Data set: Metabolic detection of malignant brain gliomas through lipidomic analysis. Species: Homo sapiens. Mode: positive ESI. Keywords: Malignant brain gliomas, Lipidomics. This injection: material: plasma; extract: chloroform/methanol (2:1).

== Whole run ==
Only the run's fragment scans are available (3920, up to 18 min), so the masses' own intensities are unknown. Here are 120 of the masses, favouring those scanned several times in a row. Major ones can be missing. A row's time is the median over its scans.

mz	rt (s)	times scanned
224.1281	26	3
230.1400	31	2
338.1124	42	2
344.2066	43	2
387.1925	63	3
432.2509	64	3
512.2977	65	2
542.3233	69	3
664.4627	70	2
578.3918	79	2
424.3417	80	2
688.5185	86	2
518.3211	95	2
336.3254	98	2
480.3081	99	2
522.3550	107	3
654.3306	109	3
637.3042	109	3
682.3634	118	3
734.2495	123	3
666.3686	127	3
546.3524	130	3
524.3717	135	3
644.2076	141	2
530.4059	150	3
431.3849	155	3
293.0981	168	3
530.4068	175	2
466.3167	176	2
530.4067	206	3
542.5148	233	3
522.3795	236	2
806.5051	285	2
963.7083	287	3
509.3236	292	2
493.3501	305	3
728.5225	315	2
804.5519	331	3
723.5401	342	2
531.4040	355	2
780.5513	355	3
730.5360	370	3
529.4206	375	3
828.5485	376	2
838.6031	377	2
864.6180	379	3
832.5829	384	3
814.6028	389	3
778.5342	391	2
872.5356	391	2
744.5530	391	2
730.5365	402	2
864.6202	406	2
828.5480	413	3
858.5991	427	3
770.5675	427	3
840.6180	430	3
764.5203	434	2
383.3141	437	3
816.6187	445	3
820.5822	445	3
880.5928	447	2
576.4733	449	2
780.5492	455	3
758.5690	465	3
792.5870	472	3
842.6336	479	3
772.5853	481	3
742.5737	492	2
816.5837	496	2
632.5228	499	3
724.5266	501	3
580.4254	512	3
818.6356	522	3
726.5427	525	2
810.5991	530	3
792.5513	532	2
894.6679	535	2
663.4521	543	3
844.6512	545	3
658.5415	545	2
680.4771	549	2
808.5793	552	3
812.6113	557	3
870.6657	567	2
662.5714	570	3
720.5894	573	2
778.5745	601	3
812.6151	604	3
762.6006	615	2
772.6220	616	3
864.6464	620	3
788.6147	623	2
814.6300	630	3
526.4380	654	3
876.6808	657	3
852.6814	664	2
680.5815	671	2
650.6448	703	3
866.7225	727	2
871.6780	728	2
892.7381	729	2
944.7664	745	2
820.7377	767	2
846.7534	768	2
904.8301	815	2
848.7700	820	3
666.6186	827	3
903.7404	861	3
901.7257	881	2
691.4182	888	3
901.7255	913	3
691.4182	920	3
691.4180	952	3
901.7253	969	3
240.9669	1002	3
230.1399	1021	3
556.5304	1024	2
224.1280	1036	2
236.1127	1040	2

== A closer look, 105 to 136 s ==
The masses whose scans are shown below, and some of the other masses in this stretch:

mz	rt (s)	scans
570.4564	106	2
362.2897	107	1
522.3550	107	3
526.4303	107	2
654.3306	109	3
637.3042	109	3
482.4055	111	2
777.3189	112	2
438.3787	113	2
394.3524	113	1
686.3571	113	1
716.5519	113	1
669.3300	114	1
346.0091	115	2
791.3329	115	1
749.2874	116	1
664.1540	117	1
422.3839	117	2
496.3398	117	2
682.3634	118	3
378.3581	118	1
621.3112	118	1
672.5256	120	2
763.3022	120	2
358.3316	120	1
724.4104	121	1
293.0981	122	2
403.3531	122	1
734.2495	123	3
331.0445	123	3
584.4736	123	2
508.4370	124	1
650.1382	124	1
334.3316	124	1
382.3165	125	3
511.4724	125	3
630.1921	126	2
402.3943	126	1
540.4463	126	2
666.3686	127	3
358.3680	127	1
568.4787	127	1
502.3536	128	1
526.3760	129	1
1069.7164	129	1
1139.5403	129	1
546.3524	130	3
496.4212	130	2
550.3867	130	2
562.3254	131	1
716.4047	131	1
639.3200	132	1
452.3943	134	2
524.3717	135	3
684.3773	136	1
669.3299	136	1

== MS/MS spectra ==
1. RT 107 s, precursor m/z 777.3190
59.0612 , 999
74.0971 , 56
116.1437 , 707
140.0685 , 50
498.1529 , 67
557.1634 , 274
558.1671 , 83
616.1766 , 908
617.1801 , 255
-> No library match. Formula: undetermined. Fragments with one fitting formula: 116.1437 C7H18N+, 74.0971 C4H12N+, 59.0612 C2H7N2+.

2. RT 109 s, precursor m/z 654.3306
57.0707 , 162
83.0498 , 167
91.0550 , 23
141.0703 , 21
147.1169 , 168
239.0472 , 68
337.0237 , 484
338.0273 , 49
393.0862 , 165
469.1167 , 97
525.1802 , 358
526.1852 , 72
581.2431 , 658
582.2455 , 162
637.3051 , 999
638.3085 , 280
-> Tentatively CC(C)(C)c1ccc(OP2(=O)OCC3(CO2)COP(=O)(Oc2ccc(C(C)(C)C)cc2C(C)(C)C)OC3)c(C(C)(C)C)c1 (C33H50O8P2, [M+NH4]+). (p = 0.64). Likely class: Organic phosphoric acids and derivatives.
Fragment ions: 637.3051 = C33H51O8P2+ (NH3 lost) | 581.2431 = C29H43O8P2+ (C4H11N lost) | 525.1802 = C25H35O8P2+ | 469.1167 = C21H27O8P2+ | 393.0862 = C15H23O8P2+ | 239.0472 = C11H12O4P+ | 147.1169 = C11H15+ | 83.0498 = C5H7O+ | 57.0707 = C4H9+
Chance of each structure for C33H50O8P2 [M+NH4]+: CC(C)(C)c1ccc(OP2(=O)OCC3(CO2)COP(=O)(Oc2ccc(C(C)(C)C)cc2C(C)(C)C)OC3)c(C(C)(C)C)c1, p=64% | something else, p=36%

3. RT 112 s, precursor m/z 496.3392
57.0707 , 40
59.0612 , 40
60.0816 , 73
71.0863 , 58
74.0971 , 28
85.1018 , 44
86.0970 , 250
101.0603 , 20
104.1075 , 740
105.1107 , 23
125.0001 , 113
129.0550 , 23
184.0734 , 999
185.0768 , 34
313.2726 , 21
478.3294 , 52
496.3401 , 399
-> Fragments are those of a lysophosphatidylcholine. Mass fits LPC 16:0, C24H50NO7P, as [M+H]+. Branching and the place of the chain on the backbone are not determined.
Fragment ions: 496.3401 = C24H51NO7P+ precursor | 478.3294 = C24H49NO6P+ (H2O lost) | 184.0734 = C5H15NO4P+ | 125.0001 = C2H6O4P+ | 104.1075 = C5H14NO+ | 86.0970 = C5H12N+ | 85.1018 = C6H13+ | 71.0863 = C5H11+ | 60.0816 = C3H10N+ | 57.0707 = C4H9+

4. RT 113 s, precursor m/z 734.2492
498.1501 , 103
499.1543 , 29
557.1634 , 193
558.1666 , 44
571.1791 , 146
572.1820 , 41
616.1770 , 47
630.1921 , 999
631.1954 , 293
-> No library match. Candidate ion formulas, none certain: C31H44NO19+, score 0.22.

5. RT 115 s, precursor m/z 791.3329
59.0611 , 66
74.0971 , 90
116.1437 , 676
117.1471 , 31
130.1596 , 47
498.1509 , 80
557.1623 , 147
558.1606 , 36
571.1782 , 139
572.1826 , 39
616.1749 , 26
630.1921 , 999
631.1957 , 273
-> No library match. Formula: undetermined. Fragments with one fitting formula: 116.1437 C7H18N+, 74.0971 C4H12N+, 59.0611 C2H7N2+.

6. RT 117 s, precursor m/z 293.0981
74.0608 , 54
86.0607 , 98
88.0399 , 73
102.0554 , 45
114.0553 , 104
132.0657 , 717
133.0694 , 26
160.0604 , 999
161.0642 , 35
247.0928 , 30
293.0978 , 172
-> Putatively EDTA (C10H16N2O8, [M+H]+): O=C(O)CN(CCN(CC(=O)O)CC(=O)O)CC(=O)O. Belongs to Organic acids and derivatives > Carboxylic acids and derivatives.
Fragment ions: 293.0978 = C10H17N2O8+ precursor | 247.0928 = C9H15N2O6+ (CH2O2 lost) | 160.0604 = C6H10NO4+ (piece *CCN(CC(=O)O)CC(=O)O) | 132.0657 = C5H10NO3+ | 114.0553 = C5H8NO2+ | 102.0554 = C4H8NO2+ | 88.0399 = C3H6NO2+ | 86.0607 = C4H8NO+ | 74.0608 = C3H8NO+

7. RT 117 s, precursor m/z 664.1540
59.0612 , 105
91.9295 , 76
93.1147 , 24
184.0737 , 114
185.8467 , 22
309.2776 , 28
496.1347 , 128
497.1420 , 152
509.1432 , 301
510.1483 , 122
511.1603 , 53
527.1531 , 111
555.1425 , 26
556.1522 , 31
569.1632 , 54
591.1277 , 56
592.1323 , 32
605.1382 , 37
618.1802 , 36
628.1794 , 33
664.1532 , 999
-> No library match. Formula: undetermined. Precursor loses HCl to 628.1794. Fragments with one fitting formula: 59.0612 C2H7N2+.

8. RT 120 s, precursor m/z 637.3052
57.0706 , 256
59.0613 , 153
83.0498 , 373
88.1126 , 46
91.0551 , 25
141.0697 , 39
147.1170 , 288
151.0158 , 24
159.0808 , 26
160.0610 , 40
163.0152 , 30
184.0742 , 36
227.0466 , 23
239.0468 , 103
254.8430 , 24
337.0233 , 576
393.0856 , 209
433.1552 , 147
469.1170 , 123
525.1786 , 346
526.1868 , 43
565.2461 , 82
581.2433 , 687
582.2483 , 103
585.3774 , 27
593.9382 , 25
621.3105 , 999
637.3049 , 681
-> Elutes with scan 2, and the two masses fit one molecule, C33H50O8P2, as [M+NH4]+ there and [M+H]+ here. So this ion is probably C33H51O8P2+.
Fragment ions: 637.3049 = C33H51O8P2+ precursor | 581.2433 = C29H43O8P2+ (C4H8 lost) | 525.1786 = C25H35O8P2+ | 469.1170 = C21H27O8P2+ | 433.1552 = C19H31O7P2+ | 393.0856 = C15H23O8P2+ | 147.1170 = C11H15+ | 83.0498 = C5H7O+ | 57.0706 = C4H9+

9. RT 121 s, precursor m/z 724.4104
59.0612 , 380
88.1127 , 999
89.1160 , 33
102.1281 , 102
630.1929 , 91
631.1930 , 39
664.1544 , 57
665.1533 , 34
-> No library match. Formula: undetermined. Fragments with one fitting formula: 102.1281 C6H16N+, 88.1127 C5H14N+, 59.0612 C2H7N2+.

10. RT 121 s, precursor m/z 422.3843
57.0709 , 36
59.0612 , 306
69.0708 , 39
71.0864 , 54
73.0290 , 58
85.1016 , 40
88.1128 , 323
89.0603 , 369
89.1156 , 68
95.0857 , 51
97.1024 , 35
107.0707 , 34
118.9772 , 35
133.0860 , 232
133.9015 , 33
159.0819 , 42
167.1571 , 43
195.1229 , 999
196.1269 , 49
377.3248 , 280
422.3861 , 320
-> Ion formula probably C23H52NO5+. (p = 0.51).
Fragment ions: 422.3861 = C23H52NO5+ precursor | 195.1229 = C8H19O5+ | 95.0857 = C7H11+ | 73.0290 = C3H5O2+ | 71.0864 = C5H11+

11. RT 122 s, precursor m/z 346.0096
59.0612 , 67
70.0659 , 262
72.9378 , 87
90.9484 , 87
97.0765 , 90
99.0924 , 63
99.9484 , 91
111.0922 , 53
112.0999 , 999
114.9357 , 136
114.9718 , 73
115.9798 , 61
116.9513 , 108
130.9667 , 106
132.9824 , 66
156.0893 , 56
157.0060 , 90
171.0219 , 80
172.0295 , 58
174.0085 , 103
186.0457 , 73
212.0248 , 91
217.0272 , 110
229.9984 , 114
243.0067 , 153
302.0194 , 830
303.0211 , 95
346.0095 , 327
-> Likely iron adduct ion: FeC10H14N2O8+. This scan alone may not settle the call. (p = 0.58)

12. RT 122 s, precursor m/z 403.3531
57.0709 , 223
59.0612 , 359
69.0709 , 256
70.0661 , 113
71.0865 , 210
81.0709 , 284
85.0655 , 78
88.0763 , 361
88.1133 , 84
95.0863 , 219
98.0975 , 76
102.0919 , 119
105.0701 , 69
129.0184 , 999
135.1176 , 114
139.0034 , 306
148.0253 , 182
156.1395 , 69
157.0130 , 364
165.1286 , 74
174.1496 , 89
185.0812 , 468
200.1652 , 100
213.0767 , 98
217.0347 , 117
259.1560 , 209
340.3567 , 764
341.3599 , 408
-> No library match. Formula: undetermined. Fragments with one fitting formula: 165.1286 C11H17O+, 156.1395 C9H18NO+, 135.1176 C10H15+, 105.0701 C8H9+, 98.0975 C6H12N+, 95.0863 C7H11+, 88.1133 C5H14N+, 88.0763 C4H10NO+, 85.0655 C5H9O+, 81.0709 C6H9+, 71.0865 C5H11+, 70.0661 C4H8N+, 69.0709 C5H9+, 59.0612 C2H7N2+, 57.0709 C4H9+.

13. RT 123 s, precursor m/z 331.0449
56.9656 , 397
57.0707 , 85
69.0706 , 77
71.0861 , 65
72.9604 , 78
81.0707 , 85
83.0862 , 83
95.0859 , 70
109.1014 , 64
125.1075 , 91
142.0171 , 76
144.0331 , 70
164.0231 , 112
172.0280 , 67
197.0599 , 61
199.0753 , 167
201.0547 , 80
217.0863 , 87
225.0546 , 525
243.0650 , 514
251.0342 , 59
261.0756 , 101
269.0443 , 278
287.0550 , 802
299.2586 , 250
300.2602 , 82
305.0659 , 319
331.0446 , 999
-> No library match. Formula: undetermined. Fragments with one fitting formula: 125.1075 C7H13N2+, 109.1014 C8H13+, 95.0859 C7H11+, 83.0862 C6H11+, 81.0707 C6H9+, 71.0861 C5H11+, 69.0706 C5H9+, 57.0707 C4H9+.

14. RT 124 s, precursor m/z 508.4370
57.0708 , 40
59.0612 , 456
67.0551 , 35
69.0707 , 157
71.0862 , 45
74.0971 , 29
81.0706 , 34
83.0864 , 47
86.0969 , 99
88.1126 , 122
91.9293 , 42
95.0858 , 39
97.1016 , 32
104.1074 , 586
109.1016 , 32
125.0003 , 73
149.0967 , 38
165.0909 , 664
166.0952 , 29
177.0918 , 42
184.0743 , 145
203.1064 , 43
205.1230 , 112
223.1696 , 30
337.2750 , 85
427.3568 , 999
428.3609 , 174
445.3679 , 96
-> Ion formula probably C31H58NO4+. (p = 0.55).
Fragment ions: 445.3679 = C29H49O3+ | 427.3568 = C29H47O2+ | 337.2750 = C21H37O3+ | 205.1230 = C13H17O2+ | 203.1064 = C13H15O2+ | 177.0918 = C11H13O2+ | 165.0909 = C10H13O2+ | 83.0864 = C6H11+ | 71.0862 = C5H11+ | 69.0707 = C5H9+ | 57.0708 = C4H9+

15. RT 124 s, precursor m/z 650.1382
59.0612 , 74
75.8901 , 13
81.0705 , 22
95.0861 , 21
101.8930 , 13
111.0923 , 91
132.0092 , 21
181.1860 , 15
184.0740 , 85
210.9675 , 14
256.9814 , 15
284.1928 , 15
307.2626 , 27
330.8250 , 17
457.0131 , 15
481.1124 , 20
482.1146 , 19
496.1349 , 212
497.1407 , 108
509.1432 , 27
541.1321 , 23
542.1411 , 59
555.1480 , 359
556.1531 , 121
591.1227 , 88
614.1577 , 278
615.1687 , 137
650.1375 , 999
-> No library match. Formula: undetermined. Fragments with one fitting formula: 111.0923 C6H11N2+, 95.0861 C7H11+, 81.0705 C6H9+, 59.0612 C2H7N2+.

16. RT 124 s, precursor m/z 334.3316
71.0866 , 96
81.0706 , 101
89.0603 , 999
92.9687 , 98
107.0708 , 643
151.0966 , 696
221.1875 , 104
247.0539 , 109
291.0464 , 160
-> Tentatively 2-(2-pentadecoxyethoxy)ethanol, CCCCCCCCCCCCCCCOCCOCCO or a related isomer (C19H40O3, [M+NH4]+). (p = 0.50).
Fragment ions: 107.0708 = C4H11O3+ | 81.0706 = C6H9+ | 71.0866 = C5H11+

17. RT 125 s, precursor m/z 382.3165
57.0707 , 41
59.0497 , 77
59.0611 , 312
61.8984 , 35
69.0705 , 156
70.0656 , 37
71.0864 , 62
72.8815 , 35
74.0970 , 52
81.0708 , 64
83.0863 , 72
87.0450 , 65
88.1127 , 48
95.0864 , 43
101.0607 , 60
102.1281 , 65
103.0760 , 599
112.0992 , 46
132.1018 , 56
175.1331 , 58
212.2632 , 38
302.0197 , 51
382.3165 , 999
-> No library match. Candidate ion formulas, none certain: C20H40N5O2+, score 0.11. Fragments with one fitting formula: 102.1281 C6H16N+, 101.0607 C5H9O2+, 95.0864 C7H11+, 88.1127 C5H14N+, 87.0450 C4H7O2+, 83.0863 C6H11+, 81.0708 C6H9+, 74.0970 C4H12N+, 71.0864 C5H11+, 70.0656 C4H8N+, 69.0705 C5H9+, 59.0611 C2H7N2+, 59.0497 C3H7O+, 57.0707 C4H9+.

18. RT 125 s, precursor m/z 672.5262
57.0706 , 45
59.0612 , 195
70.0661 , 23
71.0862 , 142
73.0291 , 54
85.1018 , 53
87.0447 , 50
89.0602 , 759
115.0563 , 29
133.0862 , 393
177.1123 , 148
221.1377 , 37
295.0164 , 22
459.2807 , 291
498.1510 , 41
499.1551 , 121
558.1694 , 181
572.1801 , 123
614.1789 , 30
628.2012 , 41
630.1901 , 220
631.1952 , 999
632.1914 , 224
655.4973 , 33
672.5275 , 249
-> Likely formula C34H70O11 ([M+NH4]+, ion C34H74NO11+). Some main peaks are unassigned, so the spectrum may be mixed.

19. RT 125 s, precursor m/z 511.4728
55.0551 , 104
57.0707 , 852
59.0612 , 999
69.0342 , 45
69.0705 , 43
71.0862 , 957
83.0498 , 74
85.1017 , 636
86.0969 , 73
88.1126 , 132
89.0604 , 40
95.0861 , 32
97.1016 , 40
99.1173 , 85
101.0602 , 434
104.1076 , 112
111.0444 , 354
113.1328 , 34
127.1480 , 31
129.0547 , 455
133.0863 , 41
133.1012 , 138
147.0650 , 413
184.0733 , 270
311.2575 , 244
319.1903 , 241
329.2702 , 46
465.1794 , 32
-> The ion is C32H63O4+. (p = 0.98). Likely class: Fatty Acyls.
Fragment ions: 329.2702 = C19H37O4+ | 311.2575 = C19H35O3+ | 147.0650 = C6H11O4+ | 133.1012 = C10H13+ | 129.0547 = C6H9O3+ | 111.0444 = C6H7O2+ | 101.0602 = C5H9O2+ | 99.1173 = C7H15+ | 97.1016 = C7H13+ | 85.1017 = C6H13+ | 83.0498 = C5H7O+ | 71.0862 = C5H11+ | 69.0705 = C5H9+ | 69.0342 = C4H5O+ | 57.0707 = C4H9+ | 55.0551 = C4H7+

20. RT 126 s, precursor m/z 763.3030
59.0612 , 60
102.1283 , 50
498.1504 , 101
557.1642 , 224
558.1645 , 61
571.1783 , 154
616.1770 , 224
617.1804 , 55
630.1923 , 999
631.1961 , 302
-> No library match. Formula: undetermined. Fragments with one fitting formula: 102.1283 C6H16N+, 59.0612 C2H7N2+.

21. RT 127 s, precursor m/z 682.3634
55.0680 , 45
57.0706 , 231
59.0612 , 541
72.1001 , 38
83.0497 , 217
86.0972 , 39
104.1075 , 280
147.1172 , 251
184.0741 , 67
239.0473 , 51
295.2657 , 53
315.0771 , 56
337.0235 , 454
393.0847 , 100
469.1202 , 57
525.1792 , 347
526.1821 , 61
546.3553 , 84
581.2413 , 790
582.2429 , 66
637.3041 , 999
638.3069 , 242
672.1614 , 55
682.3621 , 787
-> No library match. Formula: undetermined. Fragments with one fitting formula: 147.1172 C11H15+, 104.1075 C5H14NO+, 59.0612 C2H7N2+, 57.0706 C4H9+.

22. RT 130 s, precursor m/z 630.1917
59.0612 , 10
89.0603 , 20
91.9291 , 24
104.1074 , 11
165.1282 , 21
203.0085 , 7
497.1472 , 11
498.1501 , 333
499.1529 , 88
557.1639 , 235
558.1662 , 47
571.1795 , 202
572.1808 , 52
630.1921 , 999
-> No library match. Formula: undetermined. Precursor loses C5H8O4 to 498.1501. Fragments with one fitting formula: 89.0603 C4H9O2+.

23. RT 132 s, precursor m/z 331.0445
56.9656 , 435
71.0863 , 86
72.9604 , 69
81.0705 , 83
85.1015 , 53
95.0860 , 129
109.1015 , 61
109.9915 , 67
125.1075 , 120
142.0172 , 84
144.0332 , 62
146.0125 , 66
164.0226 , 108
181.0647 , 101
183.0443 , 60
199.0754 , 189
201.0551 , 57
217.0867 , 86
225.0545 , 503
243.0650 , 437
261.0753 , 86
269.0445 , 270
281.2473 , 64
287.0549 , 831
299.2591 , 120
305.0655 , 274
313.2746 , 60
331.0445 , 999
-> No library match. Formula: undetermined. Precursor loses CO2 to 287.0549. Fragments with one fitting formula: 125.1075 C7H13N2+, 109.1015 C8H13+, 95.0860 C7H11+, 85.1015 C6H13+, 81.0705 C6H9+, 71.0863 C5H11+.

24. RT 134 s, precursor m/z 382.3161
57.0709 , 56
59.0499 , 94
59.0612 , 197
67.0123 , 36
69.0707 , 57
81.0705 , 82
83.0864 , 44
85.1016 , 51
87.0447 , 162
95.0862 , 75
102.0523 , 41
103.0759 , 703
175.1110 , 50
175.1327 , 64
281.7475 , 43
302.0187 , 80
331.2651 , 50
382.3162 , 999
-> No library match. Candidate ion formulas, none certain: C20H40N5O2+, score 0.19. Fragments with one fitting formula: 95.0862 C7H11+, 87.0447 C4H7O2+, 85.1016 C6H13+, 83.0864 C6H11+, 81.0705 C6H9+, 69.0707 C5H9+, 59.0612 C2H7N2+, 59.0499 C3H7O+, 57.0709 C4H9+.

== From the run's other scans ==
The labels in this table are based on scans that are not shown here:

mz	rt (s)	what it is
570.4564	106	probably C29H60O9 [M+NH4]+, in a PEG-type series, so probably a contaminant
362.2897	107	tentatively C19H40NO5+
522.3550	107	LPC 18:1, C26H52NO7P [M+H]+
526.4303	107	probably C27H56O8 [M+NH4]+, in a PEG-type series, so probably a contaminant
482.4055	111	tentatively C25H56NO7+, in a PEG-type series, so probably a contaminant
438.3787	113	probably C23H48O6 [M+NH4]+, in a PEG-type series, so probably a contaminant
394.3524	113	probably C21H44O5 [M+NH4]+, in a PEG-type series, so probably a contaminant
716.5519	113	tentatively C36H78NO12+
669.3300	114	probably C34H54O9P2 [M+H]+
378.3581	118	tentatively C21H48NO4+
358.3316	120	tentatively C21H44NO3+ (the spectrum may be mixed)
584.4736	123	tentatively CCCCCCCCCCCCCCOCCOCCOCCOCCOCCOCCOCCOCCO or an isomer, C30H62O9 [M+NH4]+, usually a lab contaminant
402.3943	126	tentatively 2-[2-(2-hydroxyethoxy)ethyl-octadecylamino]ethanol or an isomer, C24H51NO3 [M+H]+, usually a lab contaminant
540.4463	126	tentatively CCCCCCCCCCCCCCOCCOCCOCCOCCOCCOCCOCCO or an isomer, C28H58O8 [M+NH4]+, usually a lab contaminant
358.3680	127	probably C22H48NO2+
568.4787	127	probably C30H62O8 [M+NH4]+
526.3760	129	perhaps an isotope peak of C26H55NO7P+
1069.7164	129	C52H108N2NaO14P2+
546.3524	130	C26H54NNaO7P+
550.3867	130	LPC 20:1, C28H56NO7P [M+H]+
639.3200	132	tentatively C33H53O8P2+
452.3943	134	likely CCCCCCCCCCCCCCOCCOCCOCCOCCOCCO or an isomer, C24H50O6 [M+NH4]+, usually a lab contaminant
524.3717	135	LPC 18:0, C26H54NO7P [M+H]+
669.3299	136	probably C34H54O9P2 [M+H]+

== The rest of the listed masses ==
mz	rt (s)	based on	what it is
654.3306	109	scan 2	tentatively CC(C)(C)c1ccc(OP2(=O)OCC3(CO2)COP(=O)(Oc2ccc(C(C)(C)C)cc2C(C)(C)C)OC3)c(C(C)(C)C)c1, C33H50O8P2 [M+NH4]+, usually a lab contaminant
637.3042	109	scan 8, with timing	probably [M+H]+ of the molecule that gives 654.3306 (C33H50O8P2), usually a lab contaminant
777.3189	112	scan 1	unlabelled
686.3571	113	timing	probably [M+NH4]+ of the molecule that gives 669.3300 (C34H54O9P2)
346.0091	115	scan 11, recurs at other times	probably an iron adduct ion (perhaps background, or a peak's tail)
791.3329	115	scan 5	unlabelled
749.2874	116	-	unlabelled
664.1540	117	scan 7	unlabelled
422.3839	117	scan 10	tentatively C23H52NO5+
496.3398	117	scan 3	LPC 16:0, C24H50NO7P [M+H]+
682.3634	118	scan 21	unlabelled
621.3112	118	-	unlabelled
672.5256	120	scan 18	probably C34H70O11 [M+NH4]+ (the spectrum may be mixed)
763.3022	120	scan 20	unlabelled
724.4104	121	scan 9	unlabelled
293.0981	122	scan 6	putatively EDTA, C10H16N2O8 [M+H]+, usually a lab contaminant
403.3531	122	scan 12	unlabelled
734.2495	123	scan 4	unlabelled
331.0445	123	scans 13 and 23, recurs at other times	unlabelled (perhaps background, or a peak's tail)
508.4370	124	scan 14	tentatively C31H58NO4+
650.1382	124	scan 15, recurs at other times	unlabelled (perhaps background, or a peak's tail)
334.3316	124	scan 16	tentatively 2-(2-pentadecoxyethoxy)ethanol or an isomer, C19H40O3 [M+NH4]+, usually a lab contaminant
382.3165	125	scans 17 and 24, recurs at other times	unlabelled (perhaps background, or a peak's tail)
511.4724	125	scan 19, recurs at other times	C32H63O4+ (perhaps background, or a peak's tail)
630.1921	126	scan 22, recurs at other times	unlabelled (perhaps background, or a peak's tail)
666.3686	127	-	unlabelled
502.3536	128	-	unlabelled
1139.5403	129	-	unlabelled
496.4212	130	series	likely an ethoxylated polymer, in a series with steps of C2H4O
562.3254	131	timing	probably [M+K]+ of the molecule that gives 524.3717 (LPC 18:0)
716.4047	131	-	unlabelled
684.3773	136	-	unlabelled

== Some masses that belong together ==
- At 109 s, 2 masses probably come from one molecule, tentatively CC(C)(C)c1ccc(OP2(=O)OCC3(CO2)COP(=O)(Oc2ccc(C(C)(C)C)cc2C(C)(C)C)OC3)c(C(C)(C)C)c1 (C33H50O8P2), usually a lab contaminant: 654.3306 [M+NH4]+ and 637.3042 [M+H]+.
- At 114 s, 2 masses probably come from one molecule, C34H54O9P2: 669.3300 [M+H]+ and 686.3571 [M+NH4]+.
- At 135 s, 2 masses probably come from one molecule, LPC 18:0 (C26H54NO7P): 524.3717 [M+H]+ and 562.3254 [M+K]+.